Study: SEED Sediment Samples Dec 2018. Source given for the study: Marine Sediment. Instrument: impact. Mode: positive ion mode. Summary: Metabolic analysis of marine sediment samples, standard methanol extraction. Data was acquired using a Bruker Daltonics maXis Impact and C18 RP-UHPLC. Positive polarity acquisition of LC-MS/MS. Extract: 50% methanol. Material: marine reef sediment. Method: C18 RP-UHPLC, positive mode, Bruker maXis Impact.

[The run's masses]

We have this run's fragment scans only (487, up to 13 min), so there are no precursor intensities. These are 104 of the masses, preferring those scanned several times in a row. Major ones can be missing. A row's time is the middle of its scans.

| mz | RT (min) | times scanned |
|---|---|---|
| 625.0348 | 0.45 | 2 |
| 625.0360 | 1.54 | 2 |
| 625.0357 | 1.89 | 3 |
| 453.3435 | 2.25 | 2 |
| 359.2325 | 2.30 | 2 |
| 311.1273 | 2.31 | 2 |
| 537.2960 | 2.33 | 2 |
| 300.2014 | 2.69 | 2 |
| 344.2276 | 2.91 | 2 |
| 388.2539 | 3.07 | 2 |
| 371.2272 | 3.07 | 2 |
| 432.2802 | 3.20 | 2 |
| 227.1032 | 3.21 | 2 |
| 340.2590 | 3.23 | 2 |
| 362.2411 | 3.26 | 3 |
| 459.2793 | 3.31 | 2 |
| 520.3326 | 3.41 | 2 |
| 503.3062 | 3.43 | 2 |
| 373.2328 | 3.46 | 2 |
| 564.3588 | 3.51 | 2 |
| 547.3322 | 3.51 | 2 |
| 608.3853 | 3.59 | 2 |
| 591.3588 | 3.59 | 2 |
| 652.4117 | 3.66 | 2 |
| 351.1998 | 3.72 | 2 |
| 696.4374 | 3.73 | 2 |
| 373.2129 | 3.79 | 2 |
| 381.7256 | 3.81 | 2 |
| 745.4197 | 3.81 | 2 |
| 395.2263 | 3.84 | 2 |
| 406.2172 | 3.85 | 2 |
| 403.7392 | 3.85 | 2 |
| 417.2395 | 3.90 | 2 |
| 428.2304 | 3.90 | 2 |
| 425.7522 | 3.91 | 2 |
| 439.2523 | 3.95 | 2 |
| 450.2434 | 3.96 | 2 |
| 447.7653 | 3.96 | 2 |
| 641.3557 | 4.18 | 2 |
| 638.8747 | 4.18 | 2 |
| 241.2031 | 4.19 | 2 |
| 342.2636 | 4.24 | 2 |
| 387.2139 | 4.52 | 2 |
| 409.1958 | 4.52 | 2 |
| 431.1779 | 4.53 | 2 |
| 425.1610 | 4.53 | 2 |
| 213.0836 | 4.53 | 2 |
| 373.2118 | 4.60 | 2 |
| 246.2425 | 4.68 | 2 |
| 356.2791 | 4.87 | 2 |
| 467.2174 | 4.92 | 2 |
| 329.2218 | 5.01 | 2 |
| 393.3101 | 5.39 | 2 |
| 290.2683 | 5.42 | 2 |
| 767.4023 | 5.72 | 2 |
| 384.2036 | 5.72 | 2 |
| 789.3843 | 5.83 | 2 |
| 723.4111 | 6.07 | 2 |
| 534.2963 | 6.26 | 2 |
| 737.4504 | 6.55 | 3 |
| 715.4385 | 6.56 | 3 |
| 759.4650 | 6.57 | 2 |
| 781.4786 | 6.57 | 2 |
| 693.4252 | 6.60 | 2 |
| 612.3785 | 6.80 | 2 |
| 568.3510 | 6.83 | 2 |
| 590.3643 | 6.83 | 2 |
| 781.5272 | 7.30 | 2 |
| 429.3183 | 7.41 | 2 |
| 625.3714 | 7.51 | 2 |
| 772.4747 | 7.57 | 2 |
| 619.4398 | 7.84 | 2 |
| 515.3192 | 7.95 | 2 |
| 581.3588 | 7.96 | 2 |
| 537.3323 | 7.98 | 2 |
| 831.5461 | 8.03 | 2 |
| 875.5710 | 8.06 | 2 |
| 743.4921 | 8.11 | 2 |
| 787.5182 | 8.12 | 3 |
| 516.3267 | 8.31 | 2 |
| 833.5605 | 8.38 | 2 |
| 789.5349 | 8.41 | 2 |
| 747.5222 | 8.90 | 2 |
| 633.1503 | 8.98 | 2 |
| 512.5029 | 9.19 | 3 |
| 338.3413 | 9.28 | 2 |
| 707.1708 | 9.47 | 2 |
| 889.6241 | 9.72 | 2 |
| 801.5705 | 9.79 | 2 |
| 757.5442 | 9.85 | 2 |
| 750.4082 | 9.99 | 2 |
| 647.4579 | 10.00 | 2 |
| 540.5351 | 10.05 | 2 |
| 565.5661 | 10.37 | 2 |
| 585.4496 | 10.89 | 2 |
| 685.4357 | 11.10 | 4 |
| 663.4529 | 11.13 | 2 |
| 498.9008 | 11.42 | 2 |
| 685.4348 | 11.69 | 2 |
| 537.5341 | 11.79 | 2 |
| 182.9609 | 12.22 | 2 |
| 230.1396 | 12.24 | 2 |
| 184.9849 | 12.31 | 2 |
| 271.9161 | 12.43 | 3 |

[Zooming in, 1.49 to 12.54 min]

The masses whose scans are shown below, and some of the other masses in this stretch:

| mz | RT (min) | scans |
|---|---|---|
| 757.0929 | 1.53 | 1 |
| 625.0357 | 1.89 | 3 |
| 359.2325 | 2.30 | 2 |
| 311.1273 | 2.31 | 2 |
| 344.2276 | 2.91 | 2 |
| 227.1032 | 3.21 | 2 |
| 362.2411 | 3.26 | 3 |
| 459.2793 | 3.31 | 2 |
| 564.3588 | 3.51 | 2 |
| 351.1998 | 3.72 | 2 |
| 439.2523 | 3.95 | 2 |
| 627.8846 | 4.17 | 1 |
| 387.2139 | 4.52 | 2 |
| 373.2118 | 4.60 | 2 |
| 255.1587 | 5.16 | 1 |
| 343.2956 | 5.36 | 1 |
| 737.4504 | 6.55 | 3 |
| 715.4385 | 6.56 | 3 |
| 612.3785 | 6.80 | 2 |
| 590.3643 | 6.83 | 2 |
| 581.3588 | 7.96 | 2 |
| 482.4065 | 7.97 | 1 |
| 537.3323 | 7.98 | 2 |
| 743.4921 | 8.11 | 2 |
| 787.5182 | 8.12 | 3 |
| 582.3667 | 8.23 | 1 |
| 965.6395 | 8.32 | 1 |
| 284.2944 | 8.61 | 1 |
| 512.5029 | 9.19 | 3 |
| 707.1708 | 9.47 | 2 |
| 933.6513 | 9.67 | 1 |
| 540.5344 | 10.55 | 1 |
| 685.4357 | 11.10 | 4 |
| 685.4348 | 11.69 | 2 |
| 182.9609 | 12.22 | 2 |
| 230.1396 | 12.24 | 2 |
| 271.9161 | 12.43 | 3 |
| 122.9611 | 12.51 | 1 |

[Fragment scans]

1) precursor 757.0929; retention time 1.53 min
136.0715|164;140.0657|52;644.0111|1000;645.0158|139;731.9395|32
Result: Candidate ion formulas, none certain: C20H30N4O25P+, score 0.26. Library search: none.

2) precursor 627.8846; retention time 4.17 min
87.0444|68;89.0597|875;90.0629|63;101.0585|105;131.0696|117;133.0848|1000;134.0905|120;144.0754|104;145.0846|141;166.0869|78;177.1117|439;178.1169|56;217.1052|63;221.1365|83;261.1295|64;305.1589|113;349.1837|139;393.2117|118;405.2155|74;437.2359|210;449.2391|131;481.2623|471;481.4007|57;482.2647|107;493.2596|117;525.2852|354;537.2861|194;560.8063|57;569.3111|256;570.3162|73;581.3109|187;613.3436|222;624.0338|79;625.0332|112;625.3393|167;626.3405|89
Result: Low-mass fragments fit 131.0696 C6H11O3+, 89.0597 C4H9O2+. Commonly read as 89.0597 (polyethylene glycol unit), though other structures fit. No confident formula. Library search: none.

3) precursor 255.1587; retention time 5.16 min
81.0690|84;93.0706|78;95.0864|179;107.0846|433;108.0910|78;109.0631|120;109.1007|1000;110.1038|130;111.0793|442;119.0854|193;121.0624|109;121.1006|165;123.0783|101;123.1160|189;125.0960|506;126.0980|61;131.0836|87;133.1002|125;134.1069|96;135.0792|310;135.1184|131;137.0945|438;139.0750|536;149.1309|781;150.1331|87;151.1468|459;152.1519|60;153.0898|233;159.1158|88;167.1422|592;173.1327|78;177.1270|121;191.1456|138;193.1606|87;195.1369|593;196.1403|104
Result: The ion is C14H23O4+.
Peaks:
81.0690 = C6H9+
107.0846 = C8H11+
109.1007 = C8H13+
111.0793 = C7H11O+
119.0854 = C9H11+
121.1006 = C9H13+
123.1160 = C9H15+
125.0960 = C8H13O+
133.1002 = C10H13+
135.0792 = C9H11O+
137.0945 = C9H13O+
139.0750 = C8H11O2+
149.1309 = C11H17+
151.1468 = C11H19+
153.0898 = C9H13O2+
159.1158 = C12H15+
167.1422 = C11H19O+ (C3H4O3 lost)
177.1270 = C12H17O+ (C2H6O3 lost)
195.1369 = C12H19O2+ (C2H4O2 lost)

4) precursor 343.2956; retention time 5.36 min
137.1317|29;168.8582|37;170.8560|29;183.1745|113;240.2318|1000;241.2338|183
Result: The ion is C19H39N2O3+.
Peaks:
240.2318 = C15H30NO+

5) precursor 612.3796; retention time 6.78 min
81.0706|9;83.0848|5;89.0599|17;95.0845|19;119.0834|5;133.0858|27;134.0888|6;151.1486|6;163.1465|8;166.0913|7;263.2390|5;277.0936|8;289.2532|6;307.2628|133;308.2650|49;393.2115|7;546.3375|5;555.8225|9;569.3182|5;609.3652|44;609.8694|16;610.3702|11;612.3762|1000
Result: Low-mass fragments fit 133.0858 C6H13O3+, 95.0845 C7H11+, 89.0599 C4H9O2+. Commonly read as 133.0858 (polyethylene glycol unit), though other structures fit. No confident formula. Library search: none.

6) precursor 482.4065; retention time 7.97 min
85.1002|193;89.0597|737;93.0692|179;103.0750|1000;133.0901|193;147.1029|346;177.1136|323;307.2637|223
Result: The ion is C25H56NO7+. Class: Organooxygen compounds.
Peaks:
85.1002 = C6H13+
93.0692 = C7H9+
103.0750 = C5H11O2+

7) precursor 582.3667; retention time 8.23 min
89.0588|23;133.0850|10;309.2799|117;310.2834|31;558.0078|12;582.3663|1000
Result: Low-mass fragments fit 133.0850 C6H13O3+, 89.0588 C4H9O2+. Commonly read as 89.0588 (polyethylene glycol unit), though other structures fit. No confident formula. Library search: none.

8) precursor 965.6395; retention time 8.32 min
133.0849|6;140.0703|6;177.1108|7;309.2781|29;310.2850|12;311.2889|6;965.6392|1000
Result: Low-mass fragments fit 140.0703 C7H10NO2+, 133.0849 C6H13O3+. Commonly read as 133.0849 (polyethylene glycol unit), though other structures fit. No confident formula. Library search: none.

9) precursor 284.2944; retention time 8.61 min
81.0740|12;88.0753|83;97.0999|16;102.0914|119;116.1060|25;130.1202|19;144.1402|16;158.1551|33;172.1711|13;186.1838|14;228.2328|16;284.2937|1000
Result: Likely formula C18H37NO ([M+H]+, ion C18H38NO+). Class: Fatty Acyls.
Peaks:
88.0753 = C4H10NO+
97.0999 = C7H13+
102.0914 = C5H12NO+
116.1060 = C6H14NO+
186.1838 = C11H24NO+ (C7H14 lost)
284.2937 = C18H38NO+ (precursor)

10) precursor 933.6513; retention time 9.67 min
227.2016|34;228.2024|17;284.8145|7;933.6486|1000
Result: Ion formula probably C48H94NaO15+. This ion alone may not settle the call.

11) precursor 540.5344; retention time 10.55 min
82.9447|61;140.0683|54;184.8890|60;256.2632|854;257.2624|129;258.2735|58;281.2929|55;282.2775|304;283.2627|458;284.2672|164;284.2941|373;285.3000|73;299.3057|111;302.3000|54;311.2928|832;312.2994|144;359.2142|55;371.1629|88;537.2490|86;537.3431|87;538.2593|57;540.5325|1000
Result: The ion is C34H70NO3+.
Peaks:
256.2632 = C16H34NO+
282.2775 = C18H36NO+
283.2627 = C18H35O2+
284.2941 = C18H38NO+
311.2928 = C20H39O2+
540.5325 = C34H70NO3+ (precursor)

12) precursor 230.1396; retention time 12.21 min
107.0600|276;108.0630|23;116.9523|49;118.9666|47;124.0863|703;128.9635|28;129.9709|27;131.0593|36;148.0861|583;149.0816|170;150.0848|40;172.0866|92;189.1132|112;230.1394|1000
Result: The ion is C12H16N5+. Class: Diazines.
Peaks:
107.0600 = C6H7N2+
124.0863 = C6H10N3+
131.0593 = C8H7N2+ (C4H9N3 lost)
148.0861 = C8H10N3+ (C4H6N2 lost)
149.0816 = C7H9N4+ (C5H7N lost)
172.0866 = C10H10N3+ (C2H6N2 lost)
189.1132 = C10H13N4+ (C2H3N lost)
230.1394 = C12H16N5+ (precursor)

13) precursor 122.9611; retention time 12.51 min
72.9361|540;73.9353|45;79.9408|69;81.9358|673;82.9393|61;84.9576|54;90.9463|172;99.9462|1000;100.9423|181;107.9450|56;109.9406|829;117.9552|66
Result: Likely inorganic or metal-containing ion.

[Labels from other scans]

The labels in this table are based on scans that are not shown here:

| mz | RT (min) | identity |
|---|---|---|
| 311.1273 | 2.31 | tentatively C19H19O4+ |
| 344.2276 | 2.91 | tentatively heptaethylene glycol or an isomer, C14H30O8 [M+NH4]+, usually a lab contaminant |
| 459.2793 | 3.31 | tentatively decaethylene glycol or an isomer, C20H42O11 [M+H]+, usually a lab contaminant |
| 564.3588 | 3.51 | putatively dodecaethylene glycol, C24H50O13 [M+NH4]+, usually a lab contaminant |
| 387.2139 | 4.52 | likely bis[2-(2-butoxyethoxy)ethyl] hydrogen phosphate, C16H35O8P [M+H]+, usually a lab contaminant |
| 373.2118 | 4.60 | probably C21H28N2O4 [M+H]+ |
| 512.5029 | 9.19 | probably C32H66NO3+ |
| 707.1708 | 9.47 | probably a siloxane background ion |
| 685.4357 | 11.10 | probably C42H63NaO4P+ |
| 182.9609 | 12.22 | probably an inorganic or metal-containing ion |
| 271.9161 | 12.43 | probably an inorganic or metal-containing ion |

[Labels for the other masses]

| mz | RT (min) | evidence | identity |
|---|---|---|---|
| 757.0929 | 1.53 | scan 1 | unknown |
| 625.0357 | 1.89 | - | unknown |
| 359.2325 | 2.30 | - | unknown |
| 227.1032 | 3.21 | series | probably a PEG-type polymer or detergent, one of a series with steps of C2H4O |
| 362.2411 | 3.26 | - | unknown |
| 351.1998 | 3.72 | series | probably a PEG-type polymer or detergent, one of a series with steps of C2H4O |
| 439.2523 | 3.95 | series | probably a PEG-type polymer or detergent, one of a series with steps of C2H4O |
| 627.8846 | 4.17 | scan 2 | unknown |
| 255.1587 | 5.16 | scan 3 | C14H23O4+ |
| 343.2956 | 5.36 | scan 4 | C19H39N2O3+ |
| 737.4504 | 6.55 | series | probably a PEG-type polymer or detergent, one of a series with steps of C2H4O |
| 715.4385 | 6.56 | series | probably a PEG-type polymer or detergent, one of a series with steps of C2H4O |
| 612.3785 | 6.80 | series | probably a PEG-type polymer or detergent, one of a series with steps of C2H4O |
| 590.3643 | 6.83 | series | probably a PEG-type polymer or detergent, one of a series with steps of C2H4O |
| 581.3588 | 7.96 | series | probably a PEG-type polymer or detergent, one of a series with steps of C2H4O |
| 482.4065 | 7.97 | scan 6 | C25H56NO7+ |
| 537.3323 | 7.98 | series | probably a PEG-type polymer or detergent, one of a series with steps of C2H4O |
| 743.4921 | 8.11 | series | probably a PEG-type polymer or detergent, one of a series with steps of C2H4O |
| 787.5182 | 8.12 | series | probably a PEG-type polymer or detergent, one of a series with steps of C2H4O |
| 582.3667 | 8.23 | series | probably a PEG-type polymer or detergent, one of a series with steps of C2H4O |
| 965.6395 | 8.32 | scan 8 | unknown |
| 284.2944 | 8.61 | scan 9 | probably C18H37NO [M+H]+ |
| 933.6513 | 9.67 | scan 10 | tentatively C48H94NaO15+, in a PEG-type series, so probably a contaminant |
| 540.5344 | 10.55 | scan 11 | C34H70NO3+ |
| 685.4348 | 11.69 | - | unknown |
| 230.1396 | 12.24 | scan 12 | C12H16N5+ |
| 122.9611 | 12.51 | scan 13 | probably an inorganic or metal-containing ion |